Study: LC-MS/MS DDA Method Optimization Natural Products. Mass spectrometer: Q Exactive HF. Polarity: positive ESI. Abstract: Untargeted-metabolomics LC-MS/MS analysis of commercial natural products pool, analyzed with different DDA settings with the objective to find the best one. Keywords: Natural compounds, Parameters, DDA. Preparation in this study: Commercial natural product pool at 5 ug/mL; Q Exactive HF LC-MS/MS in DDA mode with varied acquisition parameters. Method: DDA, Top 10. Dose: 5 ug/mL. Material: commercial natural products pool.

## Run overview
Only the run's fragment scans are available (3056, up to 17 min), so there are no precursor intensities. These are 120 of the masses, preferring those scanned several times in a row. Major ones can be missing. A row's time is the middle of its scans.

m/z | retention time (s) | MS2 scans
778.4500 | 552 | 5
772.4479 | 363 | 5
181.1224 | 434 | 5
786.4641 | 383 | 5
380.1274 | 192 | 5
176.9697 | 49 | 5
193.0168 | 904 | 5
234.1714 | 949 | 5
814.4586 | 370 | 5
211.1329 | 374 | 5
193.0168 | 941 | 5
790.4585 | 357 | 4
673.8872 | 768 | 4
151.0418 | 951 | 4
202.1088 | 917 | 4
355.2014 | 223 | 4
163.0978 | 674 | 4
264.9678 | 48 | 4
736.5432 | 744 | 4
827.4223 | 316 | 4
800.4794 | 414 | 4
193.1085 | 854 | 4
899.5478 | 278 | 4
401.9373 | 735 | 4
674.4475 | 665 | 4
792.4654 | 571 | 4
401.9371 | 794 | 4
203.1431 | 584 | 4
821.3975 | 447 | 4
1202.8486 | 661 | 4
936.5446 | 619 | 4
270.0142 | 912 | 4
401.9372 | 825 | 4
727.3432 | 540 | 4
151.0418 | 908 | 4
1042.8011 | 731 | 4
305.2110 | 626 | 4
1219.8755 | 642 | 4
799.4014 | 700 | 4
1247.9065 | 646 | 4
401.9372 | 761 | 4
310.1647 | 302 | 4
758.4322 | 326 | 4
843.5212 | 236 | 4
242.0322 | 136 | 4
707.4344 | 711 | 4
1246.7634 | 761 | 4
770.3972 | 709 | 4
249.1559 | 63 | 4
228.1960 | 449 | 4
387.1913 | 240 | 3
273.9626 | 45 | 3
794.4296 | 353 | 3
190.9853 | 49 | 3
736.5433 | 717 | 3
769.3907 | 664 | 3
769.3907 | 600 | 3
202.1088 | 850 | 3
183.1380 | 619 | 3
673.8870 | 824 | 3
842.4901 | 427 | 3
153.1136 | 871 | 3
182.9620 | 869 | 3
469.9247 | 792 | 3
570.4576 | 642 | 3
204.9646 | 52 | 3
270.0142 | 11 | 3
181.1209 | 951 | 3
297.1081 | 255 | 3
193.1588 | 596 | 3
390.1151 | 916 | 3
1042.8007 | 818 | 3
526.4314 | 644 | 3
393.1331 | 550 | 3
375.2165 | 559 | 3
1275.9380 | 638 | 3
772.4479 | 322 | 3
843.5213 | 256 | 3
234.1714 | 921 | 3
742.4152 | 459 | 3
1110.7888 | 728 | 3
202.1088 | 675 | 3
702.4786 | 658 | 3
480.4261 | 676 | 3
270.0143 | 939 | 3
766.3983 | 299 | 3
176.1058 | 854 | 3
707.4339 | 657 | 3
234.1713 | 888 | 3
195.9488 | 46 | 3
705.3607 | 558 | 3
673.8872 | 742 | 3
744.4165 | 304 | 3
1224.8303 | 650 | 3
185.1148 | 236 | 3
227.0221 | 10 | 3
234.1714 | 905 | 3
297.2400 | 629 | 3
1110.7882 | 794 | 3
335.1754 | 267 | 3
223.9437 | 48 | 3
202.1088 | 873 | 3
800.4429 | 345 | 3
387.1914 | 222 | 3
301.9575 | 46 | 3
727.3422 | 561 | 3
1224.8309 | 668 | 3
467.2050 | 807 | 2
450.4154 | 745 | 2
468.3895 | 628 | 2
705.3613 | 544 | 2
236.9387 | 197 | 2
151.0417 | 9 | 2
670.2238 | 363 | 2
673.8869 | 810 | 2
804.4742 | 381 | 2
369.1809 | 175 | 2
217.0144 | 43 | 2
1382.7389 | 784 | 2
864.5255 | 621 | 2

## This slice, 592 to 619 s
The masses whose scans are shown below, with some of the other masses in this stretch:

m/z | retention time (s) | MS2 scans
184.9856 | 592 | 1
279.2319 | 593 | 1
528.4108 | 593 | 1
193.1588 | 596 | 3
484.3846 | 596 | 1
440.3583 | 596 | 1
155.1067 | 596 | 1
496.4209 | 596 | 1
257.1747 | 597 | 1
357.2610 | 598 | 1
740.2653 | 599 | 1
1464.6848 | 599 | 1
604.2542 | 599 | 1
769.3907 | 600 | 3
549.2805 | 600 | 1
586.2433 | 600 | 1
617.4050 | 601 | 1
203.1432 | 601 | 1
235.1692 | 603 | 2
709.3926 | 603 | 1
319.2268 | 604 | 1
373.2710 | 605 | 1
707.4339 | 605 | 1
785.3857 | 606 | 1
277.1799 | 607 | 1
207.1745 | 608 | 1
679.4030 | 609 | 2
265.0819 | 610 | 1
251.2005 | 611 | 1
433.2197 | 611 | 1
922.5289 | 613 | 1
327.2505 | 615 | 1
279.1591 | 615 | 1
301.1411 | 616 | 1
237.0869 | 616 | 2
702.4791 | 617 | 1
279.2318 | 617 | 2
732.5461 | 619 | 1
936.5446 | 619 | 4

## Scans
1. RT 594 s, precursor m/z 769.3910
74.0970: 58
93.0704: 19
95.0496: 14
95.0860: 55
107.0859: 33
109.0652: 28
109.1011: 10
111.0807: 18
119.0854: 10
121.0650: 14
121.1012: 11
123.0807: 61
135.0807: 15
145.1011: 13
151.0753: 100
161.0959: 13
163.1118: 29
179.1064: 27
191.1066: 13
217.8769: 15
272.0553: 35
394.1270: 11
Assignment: Ion C41H57N2O12+, likely [M+H]+ of C41H56N2O12; structure open. Confidence 0.86.
Peak assignments:
  74.0970: C4H12N+
  93.0704: C7H9+
  95.0496: C6H7O+
  95.0860: C7H11+
  107.0859: C8H11+
  109.0652: C7H9O+
  109.1011: C8H13+
  111.0807: C7H11O+
  119.0854: C9H11+
  121.0650: C8H9O+
  121.1012: C9H13+
  123.0807: C8H11O+
  135.0807: C9H11O+
  145.1011: C11H13+
  151.0753: C9H11O2+
  161.0959: C11H13O+
  163.1118: C11H15O+
  179.1064: C11H15O2+
  191.1066: C12H15O2+
  272.0553: C14H10NO5+
  394.1270: C19H22O9+•
Possible structures for C41H56N2O12 [M+H]+ (probability):
  CCN(CC)C(=O)COc1cc2c(O)c3c(O)c(C)c4c(c13)C(=O)C(C)(OC=CC(OC)C(C)C(O)C(C)C(O)C(C)C(O)C(C)C=CC=C(C)C(=O)N2)O4: 0.29
  CCCNCc1c2c(O)c3c(O)c(C)c4c(c3c1O)C(=O)C(C)(OC=CC(OC)C(C)C(OC(C)=O)C(C)C(O)C(C)C(O)C(C)C=CC=C(C)C(=O)N2)O4: 0.07
  not listed: 0.64

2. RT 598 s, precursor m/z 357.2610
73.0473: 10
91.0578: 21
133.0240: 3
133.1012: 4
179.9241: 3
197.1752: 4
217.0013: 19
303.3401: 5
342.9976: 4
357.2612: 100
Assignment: Ion formula C18H38NaO5+; adduct and structure open. Another ion of the same compound would help confirm this.

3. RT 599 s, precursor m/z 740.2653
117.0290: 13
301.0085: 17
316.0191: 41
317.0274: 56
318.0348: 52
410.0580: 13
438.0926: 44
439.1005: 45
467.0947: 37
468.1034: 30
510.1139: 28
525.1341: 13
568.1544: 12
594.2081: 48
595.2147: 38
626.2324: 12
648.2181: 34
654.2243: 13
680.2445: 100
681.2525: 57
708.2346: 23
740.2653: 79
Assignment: Neutral losses: C2H4O2 to 680.2445, C6H10O4 to 594.2081.

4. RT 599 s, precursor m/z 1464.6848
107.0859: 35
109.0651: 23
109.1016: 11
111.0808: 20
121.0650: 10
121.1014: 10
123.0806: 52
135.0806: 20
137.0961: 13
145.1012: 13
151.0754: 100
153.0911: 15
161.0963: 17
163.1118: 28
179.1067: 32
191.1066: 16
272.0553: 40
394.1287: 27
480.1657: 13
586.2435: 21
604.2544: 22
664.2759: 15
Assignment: Small ions: 163.1118 C11H15O+, 145.1012 C11H13+, 137.0961 C9H13O+, 135.0806 C9H11O+, 123.0806 C8H11O+, 121.1014 C9H13+, 121.0650 C8H9O+, 111.0808 C7H11O+, 109.1016 C8H13+, 109.0651 C7H9O+, 107.0859 C8H11+.

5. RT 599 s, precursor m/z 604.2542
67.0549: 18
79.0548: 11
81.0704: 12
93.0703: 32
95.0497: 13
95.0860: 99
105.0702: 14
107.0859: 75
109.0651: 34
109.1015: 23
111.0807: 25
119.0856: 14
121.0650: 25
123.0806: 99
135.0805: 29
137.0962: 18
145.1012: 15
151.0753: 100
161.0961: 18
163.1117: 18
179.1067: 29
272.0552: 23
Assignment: Tentative composition C34H38NO9+. Confidence 0.59.
Peak assignments:
  67.0549: C5H7+
  79.0548: C6H7+
  81.0704: C6H9+
  93.0703: C7H9+
  95.0497: C6H7O+
  95.0860: C7H11+
  105.0702: C8H9+
  107.0859: C8H11+
  109.0651: C7H9O+
  109.1015: C8H13+
  111.0807: C7H11O+
  119.0856: C9H11+
  121.0650: C8H9O+
  123.0806: C8H11O+
  135.0805: C9H11O+
  137.0962: C9H13O+
  145.1012: C11H13+
  151.0753: C9H11O2+
  161.0961: C11H13O+
  163.1117: C11H15O+
  179.1067: C11H15O2+
  272.0552: C14H10NO5+
Possible structures for C34H41NO11 [M+H-2H2O]+ (probability):
  Demethyl-desacetyl-rifamycin S, CC1=CC=CC(C)C(O)C(C)C(O)C(C)C(O)C(C)C(O)C=COC2(C)Oc3c(C)c(O)c4c(c3C2=O)C(=O)C=C(NC1=O)C4=O: 0.10
  not listed: 0.90

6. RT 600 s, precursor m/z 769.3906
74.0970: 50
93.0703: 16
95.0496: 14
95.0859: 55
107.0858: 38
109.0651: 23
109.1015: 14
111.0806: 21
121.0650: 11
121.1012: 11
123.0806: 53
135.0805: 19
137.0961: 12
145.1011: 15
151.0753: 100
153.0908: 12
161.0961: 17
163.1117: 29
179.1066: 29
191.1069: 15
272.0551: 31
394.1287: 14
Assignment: Ion C41H57N2O12+, likely [M+H]+ of C41H56N2O12; structure open. Confidence 0.86.
Peak assignments:
  74.0970: C4H12N+
  93.0703: C7H9+
  95.0496: C6H7O+
  95.0859: C7H11+
  107.0858: C8H11+
  109.0651: C7H9O+
  109.1015: C8H13+
  111.0806: C7H11O+
  121.0650: C8H9O+
  121.1012: C9H13+
  123.0806: C8H11O+
  135.0805: C9H11O+
  137.0961: C9H13O+
  145.1011: C11H13+
  151.0753: C9H11O2+
  153.0908: C9H13O2+
  161.0961: C11H13O+
  163.1117: C11H15O+
  179.1066: C11H15O2+
  191.1069: C12H15O2+
  272.0551: C14H10NO5+
  394.1287: C22H20NO6+
Possible structures for C41H56N2O12 [M+H]+ (probability):
  CCN(CC)C(=O)COc1cc2c(O)c3c(O)c(C)c4c(c13)C(=O)C(C)(OC=CC(OC)C(C)C(O)C(C)C(O)C(C)C(O)C(C)C=CC=C(C)C(=O)N2)O4: 0.29
  CCCNCc1c2c(O)c3c(O)c(C)c4c(c3c1O)C(=O)C(C)(OC=CC(OC)C(C)C(OC(C)=O)C(C)C(O)C(C)C(O)C(C)C=CC=C(C)C(=O)N2)O4: 0.07
  not listed: 0.64

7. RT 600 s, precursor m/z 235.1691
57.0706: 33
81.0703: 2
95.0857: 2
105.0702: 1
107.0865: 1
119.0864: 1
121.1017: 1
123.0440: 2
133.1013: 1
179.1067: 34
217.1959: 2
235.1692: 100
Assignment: [M+H]+ of C15H22O2; best candidate, uncertain: 3,5-Ditert-butyl-4-hydroxybenzaldehyde, CC(C)(C)c1cc(C=O)cc(C(C)(C)C)c1O. Confidence 0.59.
Peak assignments:
  57.0706: C4H9+
  81.0703: C6H9+
  95.0857: C7H11+
  123.0440: C7H7O2+
  179.1067: C11H15O2+ loss of C4H8
  235.1692: C15H23O2+ (precursor)
Possible structures for C15H22O2 [M+H]+ (probability):
  3,5-Ditert-butyl-4-hydroxybenzaldehyde, CC(C)(C)c1cc(C=O)cc(C(C)(C)C)c1O: 0.59
  3,5-Di-tert-butylsalicylaldehyde, CC(C)(C)c1cc(C=O)c(O)c(C(C)(C)C)c1: 0.06
  not listed: 0.35

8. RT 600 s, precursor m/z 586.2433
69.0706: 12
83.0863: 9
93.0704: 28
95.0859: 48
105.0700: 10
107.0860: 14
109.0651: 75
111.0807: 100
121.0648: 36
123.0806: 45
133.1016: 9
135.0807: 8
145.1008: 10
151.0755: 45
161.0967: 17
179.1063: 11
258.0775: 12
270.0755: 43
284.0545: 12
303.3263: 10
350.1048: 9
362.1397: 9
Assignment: Small ions: 151.0755 C9H11O2+, 135.0807 C9H11O+, 133.1016 C10H13+, 123.0806 C8H11O+, 121.0648 C8H9O+, 111.0807 C7H11O+, 109.0651 C7H9O+, 107.0860 C8H11+, 105.0700 C8H9+, 95.0859 C7H11+, 93.0704 C7H9+.

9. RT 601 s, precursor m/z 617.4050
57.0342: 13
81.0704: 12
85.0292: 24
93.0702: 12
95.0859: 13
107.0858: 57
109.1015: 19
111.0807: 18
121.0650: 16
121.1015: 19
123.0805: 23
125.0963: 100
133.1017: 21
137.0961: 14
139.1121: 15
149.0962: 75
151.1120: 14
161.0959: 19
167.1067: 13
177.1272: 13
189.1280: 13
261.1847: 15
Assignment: Tentative composition C36H57O8+. Confidence 0.58.
Peak assignments:
  57.0342: C3H5O+
  81.0704: C6H9+
  85.0292: C4H5O2+
  93.0702: C7H9+
  95.0859: C7H11+
  107.0858: C8H11+
  109.1015: C8H13+
  111.0807: C7H11O+
  121.0650: C8H9O+
  121.1015: C9H13+
  123.0805: C8H11O+
  125.0963: C8H13O+
  133.1017: C10H13+
  137.0961: C9H13O+
  139.1121: C9H15O+
  149.0962: C10H13O+
  151.1120: C10H15O+
  161.0959: C11H13O+
  167.1067: C10H15O2+
  177.1272: C12H17O+
  189.1280: C13H17O+
  261.1847: C17H25O2+

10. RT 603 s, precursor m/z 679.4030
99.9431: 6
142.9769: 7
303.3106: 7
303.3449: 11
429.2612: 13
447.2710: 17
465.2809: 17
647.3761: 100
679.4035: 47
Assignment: [M+Na]+ of C35H60O11; a weak lead is Monensin B, COC(C(C)C(=O)O)C(C)C1OC2(CCC(C)(C3CCC(C)(C4OC(C5OC(O)(CO)C(C)CC5C)CC4C)O3)O2)CC(O)C1C or something close to it. This scan alone may not settle the call. Confidence 0.51.
Peak assignments:
  429.2612: C24H38NaO5+
  447.2710: C24H40NaO6+
  647.3761: C34H56NaO10+ loss of CH4O
  679.4035: C35H60NaO11+ (precursor)
Possible structures for C35H60O11 [M+Na]+ (probability):
  Monensin B, COC(C(C)C(=O)O)C(C)C1OC2(CCC(C)(C3CCC(C)(C4OC(C5OC(O)(CO)C(C)CC5C)CC4C)O3)O2)CC(O)C1C: 0.46
  not listed: 0.54

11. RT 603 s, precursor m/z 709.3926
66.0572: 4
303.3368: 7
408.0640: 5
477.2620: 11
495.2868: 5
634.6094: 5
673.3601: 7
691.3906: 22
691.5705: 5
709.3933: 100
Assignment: Ion formula C39H58NaO10+; adduct and structure open. This scan alone may not settle the call.

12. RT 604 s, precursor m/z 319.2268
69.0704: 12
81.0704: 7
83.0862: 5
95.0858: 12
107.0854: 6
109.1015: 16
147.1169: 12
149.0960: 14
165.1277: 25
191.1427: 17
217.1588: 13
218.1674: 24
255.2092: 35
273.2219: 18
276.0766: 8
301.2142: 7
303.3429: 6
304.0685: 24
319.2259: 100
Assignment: Ion C20H31O3+, likely [M+H]+ of C20H30O3; structure open. Confidence 0.78. Class: Prenol lipids.
Peak assignments:
  69.0704: C5H9+
  81.0704: C6H9+
  83.0862: C6H11+
  95.0858: C7H11+
  107.0854: C8H11+
  109.1015: C8H13+
  147.1169: C11H15+
  149.0960: C10H13O+
  165.1277: C11H17O+
  191.1427: C13H19O+
  217.1588: C15H21O+
  218.1674: C15H22O+•
  273.2219: C19H29O+ loss of CH2O2
  319.2259: C20H31O3+ (precursor)
Possible structures for C20H30O3 [M+H]+ (probability):
  Isosteviol, CC12CCC3C(CCC4C(C)(C(=O)O)CCCC34C)(CC1=O)C2: 0.35
  Steviol, C=C1CC23CCC4C(C)(C(=O)O)CCCC4(C)C2CCC1(O)C3: 0.18
  C=CC1(C)CCC2C(=C(O)CC3C(C)(C(=O)O)CCCC23C)C1: 0.09
  7alpha-Hydroxykaur-16-en-19-oic acid, C=C1CC23CC1CCC2C1(C)CCCC(C)(C(=O)O)C1CC3O: 0.04
  CC(C)C1=CC2=C(O)CC3C(C)(C(=O)O)CCCC3(C)C2CC1: 0.04
  not listed: 0.30

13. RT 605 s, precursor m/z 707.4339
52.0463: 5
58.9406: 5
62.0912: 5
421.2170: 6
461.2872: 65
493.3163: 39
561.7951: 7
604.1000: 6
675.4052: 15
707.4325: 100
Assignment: [M+Na]+ of C37H64O11; a weak lead is CCC1(C2OC(C3OC(O)(CO)C(C)CC3C)CC2C)CCC(C2(C)CCC3(CC(O)C(C)C(C(C)C(OC)C(C)C(=O)OC)O3)O2)O1 or something close to it. This scan alone may not settle the call. Confidence 0.51.
Peak assignments:
  461.2872: C25H42NaO6+
  493.3163: C28H45O7+
  707.4325: C37H64NaO11+ (precursor)
Possible structures for C37H64O11 [M+Na]+ (probability):
  CCC1(C2OC(C3OC(O)(CO)C(C)CC3C)CC2C)CCC(C2(C)CCC3(CC(O)C(C)C(C(C)C(OC)C(C)C(=O)OC)O3)O2)O1: 0.10
  CCC1(C2OC(C3OC(CO)(OC)C(C)CC3C)CC2C)CCC(C2(C)CCC3(CC(O)C(C)C(C(C)C(OC)C(C)C(=O)O)O3)O2)O1: 0.10
  Kijimicin, CCC(O)C1(C)CC(C)C(O)(C2CC(C)C(C3(C)CCC(C4CCC5(O4)OC(C(C)C(OC)C(C)C(=O)O)C(C)C(OC)C5C)O3)O2)O1: 0.03
  not listed: 0.77

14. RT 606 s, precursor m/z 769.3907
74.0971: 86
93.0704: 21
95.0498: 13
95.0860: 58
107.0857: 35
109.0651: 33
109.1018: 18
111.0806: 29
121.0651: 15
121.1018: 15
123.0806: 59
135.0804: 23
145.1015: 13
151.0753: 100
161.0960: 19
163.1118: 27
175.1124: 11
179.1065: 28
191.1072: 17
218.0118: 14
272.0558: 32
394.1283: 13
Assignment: Ion C41H57N2O12+, likely [M+H]+ of C41H56N2O12; structure open. Confidence 0.86.
Peak assignments:
  74.0971: C4H12N+
  93.0704: C7H9+
  95.0498: C6H7O+
  95.0860: C7H11+
  107.0857: C8H11+
  109.0651: C7H9O+
  109.1018: C8H13+
  111.0806: C7H11O+
  121.0651: C8H9O+
  121.1018: C9H13+
  123.0806: C8H11O+
  135.0804: C9H11O+
  145.1015: C11H13+
  151.0753: C9H11O2+
  161.0960: C11H13O+
  163.1118: C11H15O+
  175.1124: C12H15O+
  179.1065: C11H15O2+
  191.1072: C12H15O2+
  272.0558: C14H10NO5+
  394.1283: C22H20NO6+
Possible structures for C41H56N2O12 [M+H]+ (probability):
  CCN(CC)C(=O)COc1cc2c(O)c3c(O)c(C)c4c(c13)C(=O)C(C)(OC=CC(OC)C(C)C(O)C(C)C(O)C(C)C(O)C(C)C=CC=C(C)C(=O)N2)O4: 0.29
  CCCNCc1c2c(O)c3c(O)c(C)c4c(c3c1O)C(=O)C(C)(OC=CC(OC)C(C)C(OC(C)=O)C(C)C(O)C(C)C(O)C(C)C=CC=C(C)C(=O)N2)O4: 0.07
  not listed: 0.64

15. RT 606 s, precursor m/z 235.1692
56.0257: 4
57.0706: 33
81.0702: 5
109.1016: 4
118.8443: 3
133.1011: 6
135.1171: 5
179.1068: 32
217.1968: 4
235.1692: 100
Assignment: [M+H]+ of C15H22O2; best candidate, uncertain: 3,5-Ditert-butyl-4-hydroxybenzaldehyde, CC(C)(C)c1cc(C=O)cc(C(C)(C)C)c1O. Confidence 0.56.
Peak assignments:
  57.0706: C4H9+
  81.0702: C6H9+
  109.1016: C8H13+
  133.1011: C10H13+
  135.1171: C10H15+
  179.1068: C11H15O2+ loss of C4H8
  235.1692: C15H23O2+ (precursor)
Possible structures for C15H22O2 [M+H]+ (probability):
  3,5-Ditert-butyl-4-hydroxybenzaldehyde, CC(C)(C)c1cc(C=O)cc(C(C)(C)C)c1O: 0.56
  3,5-Di-tert-butylsalicylaldehyde, CC(C)(C)c1cc(C=O)c(O)c(C(C)(C)C)c1: 0.06
  not listed: 0.38

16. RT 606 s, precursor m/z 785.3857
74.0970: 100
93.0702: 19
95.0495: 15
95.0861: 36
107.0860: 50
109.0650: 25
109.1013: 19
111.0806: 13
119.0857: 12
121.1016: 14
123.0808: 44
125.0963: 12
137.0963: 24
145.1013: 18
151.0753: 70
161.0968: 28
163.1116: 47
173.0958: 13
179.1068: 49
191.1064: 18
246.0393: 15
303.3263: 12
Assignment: [M+H]+ of C41H56N2O13; a weak lead is COC1C=COC2(C)Oc3c(C)c(O)c4c(O)c(c(CN(C)CCO)c(O)c4c3C2=O)NC(=O)C(C)=CC=CC(C)C(O)C(C)C(O)C(C)C(OC(C)=O)C1C or something close to it. Confidence 0.51.
Peak assignments:
  74.0970: C4H12N+
  93.0702: C7H9+
  95.0495: C6H7O+
  95.0861: C7H11+
  107.0860: C8H11+
  109.0650: C7H9O+
  109.1013: C8H13+
  111.0806: C7H11O+
  119.0857: C9H11+
  121.1016: C9H13+
  123.0808: C8H11O+
  125.0963: C8H13O+
  137.0963: C9H13O+
  145.1013: C11H13+
  151.0753: C9H11O2+
  161.0968: C11H13O+
  163.1116: C11H15O+
  173.0958: C12H13O+
  179.1068: C11H15O2+
  191.1064: C12H15O2+
  246.0393: C12H8NO5+

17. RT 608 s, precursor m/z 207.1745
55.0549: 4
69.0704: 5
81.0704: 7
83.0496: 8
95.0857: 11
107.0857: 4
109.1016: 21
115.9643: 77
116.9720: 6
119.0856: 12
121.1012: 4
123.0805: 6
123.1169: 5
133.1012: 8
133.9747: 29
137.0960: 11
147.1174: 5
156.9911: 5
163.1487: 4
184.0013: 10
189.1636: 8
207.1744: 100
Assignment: Ion C14H23O+, likely [M+H]+ of C14H22O; structure open.

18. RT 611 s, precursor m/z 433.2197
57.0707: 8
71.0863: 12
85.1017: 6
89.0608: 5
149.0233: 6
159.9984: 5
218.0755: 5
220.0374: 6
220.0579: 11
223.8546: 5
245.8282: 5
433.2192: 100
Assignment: Tentative composition C22H34NaO7+. Confidence 0.83.
Peak assignments:
  57.0707: C4H9+
  71.0863: C5H11+
  85.1017: C6H13+
  149.0233: C8H5O3+
  220.0374: C11H8O5+•
  433.2192: C22H34NaO7+ (precursor)

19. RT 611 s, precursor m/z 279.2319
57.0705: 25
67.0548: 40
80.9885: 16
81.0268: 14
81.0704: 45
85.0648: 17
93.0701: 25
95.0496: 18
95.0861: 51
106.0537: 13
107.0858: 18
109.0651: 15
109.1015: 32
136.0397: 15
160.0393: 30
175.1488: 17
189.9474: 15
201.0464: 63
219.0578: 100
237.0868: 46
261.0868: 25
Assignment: Ion C18H31O2+, likely [M+H]+ of C18H30O2; structure open.

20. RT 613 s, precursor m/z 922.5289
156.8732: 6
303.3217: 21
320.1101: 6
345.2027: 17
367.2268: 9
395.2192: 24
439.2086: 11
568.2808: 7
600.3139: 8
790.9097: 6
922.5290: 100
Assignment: [M+Na]+ of C50H77NO13; best candidate, uncertain: COC1CC(CC(C)C2CC(=O)C(C)C=C(C)C(O)C(OC)C(=O)C(C)CC(C)C=CC=CC=C(C)C(O)CC3CCC(C)C(O)(O3)C(=O)C(=O)N3CCCCC3C(=O)O2)CCC1O. Confidence 0.58.
Peak assignments:
  320.1101: C14H19NNaO6+
  367.2268: C24H31O3+
  395.2192: C23H32NaO4+
  439.2086: C24H32NaO6+
  600.3139: C31H47NNaO9+
  922.5290: C50H77NNaO13+ (precursor)
Possible structures for C50H77NO13 [M+Na]+ (probability):
  COC1CC(CC(C)C2CC(=O)C(C)C=C(C)C(O)C(OC)C(=O)C(C)CC(C)C=CC=CC=C(C)C(O)CC3CCC(C)C(O)(O3)C(=O)C(=O)N3CCCCC3C(=O)O2)CCC1O: 0.58
  COC1CC2CCC(C)C(O)(O2)C(=O)C(=O)N2CCCCC2C(=O)OC(C(C)CC2CCC(O)C(OC)C2)CC(=O)C(C)C=C(C)C(O)C(O)C(=O)C(C)CC(C)C=CC=CC=C1C: 0.09
  COC1C=CC=CC=CC(C)CC(C)C(=O)C(OC)C(O)C(C)=CC(C)C(=O)CC(C(C)CC2CCC(O)C(OC)C2)OC(=O)C2CCCCN2C(=O)C(=O)C2(O)OC(CCC2C)C1: 0.04
  COC1CC2CCC(C)C(O)(O2)C(=O)C(=O)N2CCCCC2C(=O)OC(C(C)CC2CCC(O)C(OC)C2)CC(=O)C(C)=CC(C)C(O)C(OC)C(=O)CCC(C)C=CC=CC=C1C: 0.03
  not listed: 0.26

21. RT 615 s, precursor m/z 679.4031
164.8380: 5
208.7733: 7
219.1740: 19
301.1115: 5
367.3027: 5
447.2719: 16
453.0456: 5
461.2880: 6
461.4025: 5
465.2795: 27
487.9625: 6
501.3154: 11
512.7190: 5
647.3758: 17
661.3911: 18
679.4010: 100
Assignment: Tentative composition C35H60NaO11+. This scan alone may not settle the call.

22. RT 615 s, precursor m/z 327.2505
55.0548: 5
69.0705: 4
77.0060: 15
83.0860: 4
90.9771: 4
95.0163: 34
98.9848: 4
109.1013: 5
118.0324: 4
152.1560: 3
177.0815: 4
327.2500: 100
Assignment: Small ions: 109.1013 C8H13+, 83.0860 C6H11+.

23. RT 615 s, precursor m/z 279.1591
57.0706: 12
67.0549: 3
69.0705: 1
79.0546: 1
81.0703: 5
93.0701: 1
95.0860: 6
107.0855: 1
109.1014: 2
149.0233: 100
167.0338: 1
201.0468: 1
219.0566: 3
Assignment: [M+H]+ of C16H22O4; a weak lead is Dibutyl phthalate, CCCCOC(=O)c1ccccc1C(=O)OCCCC or something close to it. Confidence 0.67.
Peak assignments:
  57.0706: C4H9+
  81.0703: C6H9+
  95.0860: C7H11+
  149.0233: C8H5O3+

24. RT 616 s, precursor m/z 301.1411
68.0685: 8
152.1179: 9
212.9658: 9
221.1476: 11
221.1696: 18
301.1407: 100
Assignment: Comes out with scan 23, and together they fit one molecule, C16H22O4, as [M+H]+ there and [M+Na]+ here. That would make the ion C16H22NaO4+.

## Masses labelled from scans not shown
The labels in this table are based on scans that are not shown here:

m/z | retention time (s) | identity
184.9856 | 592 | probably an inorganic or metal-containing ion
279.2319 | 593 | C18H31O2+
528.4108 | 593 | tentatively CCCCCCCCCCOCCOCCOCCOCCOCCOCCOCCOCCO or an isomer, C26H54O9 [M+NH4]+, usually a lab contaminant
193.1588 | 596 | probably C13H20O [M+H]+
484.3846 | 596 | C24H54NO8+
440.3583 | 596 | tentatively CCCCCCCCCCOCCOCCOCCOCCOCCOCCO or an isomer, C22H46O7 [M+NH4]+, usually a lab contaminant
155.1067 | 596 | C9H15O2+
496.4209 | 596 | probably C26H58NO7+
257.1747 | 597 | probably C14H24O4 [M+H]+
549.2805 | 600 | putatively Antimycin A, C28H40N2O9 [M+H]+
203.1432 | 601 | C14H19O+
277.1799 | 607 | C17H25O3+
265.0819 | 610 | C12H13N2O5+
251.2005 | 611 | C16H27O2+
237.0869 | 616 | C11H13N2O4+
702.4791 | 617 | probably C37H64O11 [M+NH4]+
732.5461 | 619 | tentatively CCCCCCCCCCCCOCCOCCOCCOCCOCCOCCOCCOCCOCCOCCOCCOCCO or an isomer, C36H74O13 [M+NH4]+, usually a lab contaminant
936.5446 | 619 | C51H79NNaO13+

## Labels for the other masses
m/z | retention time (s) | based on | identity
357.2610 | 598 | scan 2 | probably C18H38NaO5+
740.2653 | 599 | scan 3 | no label
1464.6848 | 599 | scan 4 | no label
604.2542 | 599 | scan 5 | tentatively C34H38NO9+
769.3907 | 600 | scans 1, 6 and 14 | probably C41H56N2O12 [M+H]+
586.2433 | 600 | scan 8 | no label
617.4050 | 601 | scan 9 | tentatively C36H57O8+
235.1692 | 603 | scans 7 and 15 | tentatively 3,5-Ditert-butyl-4-hydroxybenzaldehyde, C15H22O2 [M+H]+, usually a lab contaminant
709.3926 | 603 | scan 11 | probably C39H58NaO10+
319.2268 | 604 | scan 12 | probably C20H30O3 [M+H]+
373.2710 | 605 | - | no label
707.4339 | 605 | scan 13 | tentatively CCC1(C2OC(C3OC(O)(CO)C(C)CC3C)CC2C)CCC(C2(C)CCC3(CC(O)C(C)C(C(C)C(OC)C(C)C(=O)OC)O3)O2)O1 or an isomer, C37H64O11 [M+Na]+
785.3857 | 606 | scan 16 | tentatively COC1C=COC2(C)Oc3c(C)c(O)c4c(O)c(c(CN(C)CCO)c(O)c4c3C2=O)NC(=O)C(C)=CC=CC(C)C(O)C(C)C(O)C(C)C(OC(C)=O)C1C or an isomer, C41H56N2O13 [M+H]+
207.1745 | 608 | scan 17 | probably C14H22O [M+H]+
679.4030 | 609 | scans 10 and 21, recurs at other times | tentatively Monensin B or an isomer, C35H60O11 [M+Na]+ (perhaps background, or a peak's tail)
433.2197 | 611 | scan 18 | tentatively C22H34NaO7+
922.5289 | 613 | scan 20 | tentatively COC1CC(CC(C)C2CC(=O)C(C)C=C(C)C(O)C(OC)C(=O)C(C)CC(C)C=CC=CC=C(C)C(O)CC3CCC(C)C(O)(O3)C(=O)C(=O)N3CCCCC3C(=O)O2)CCC1O, C50H77NO13 [M+Na]+
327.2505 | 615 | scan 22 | no label
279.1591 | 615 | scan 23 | tentatively Dibutyl phthalate or an isomer, C16H22O4 [M+H]+, usually a lab contaminant
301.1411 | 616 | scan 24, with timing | probably [M+Na]+ of the molecule that gives 279.1591 (tentatively Dibutyl phthalate or an isomer), usually a lab contaminant
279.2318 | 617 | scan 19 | probably C18H30O2 [M+H]+

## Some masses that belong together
- At 615 s, 2 masses probably come from one molecule, tentatively Dibutyl phthalate or an isomer (C16H22O4), usually a lab contaminant: 279.1591 [M+H]+ and 301.1411 [M+Na]+.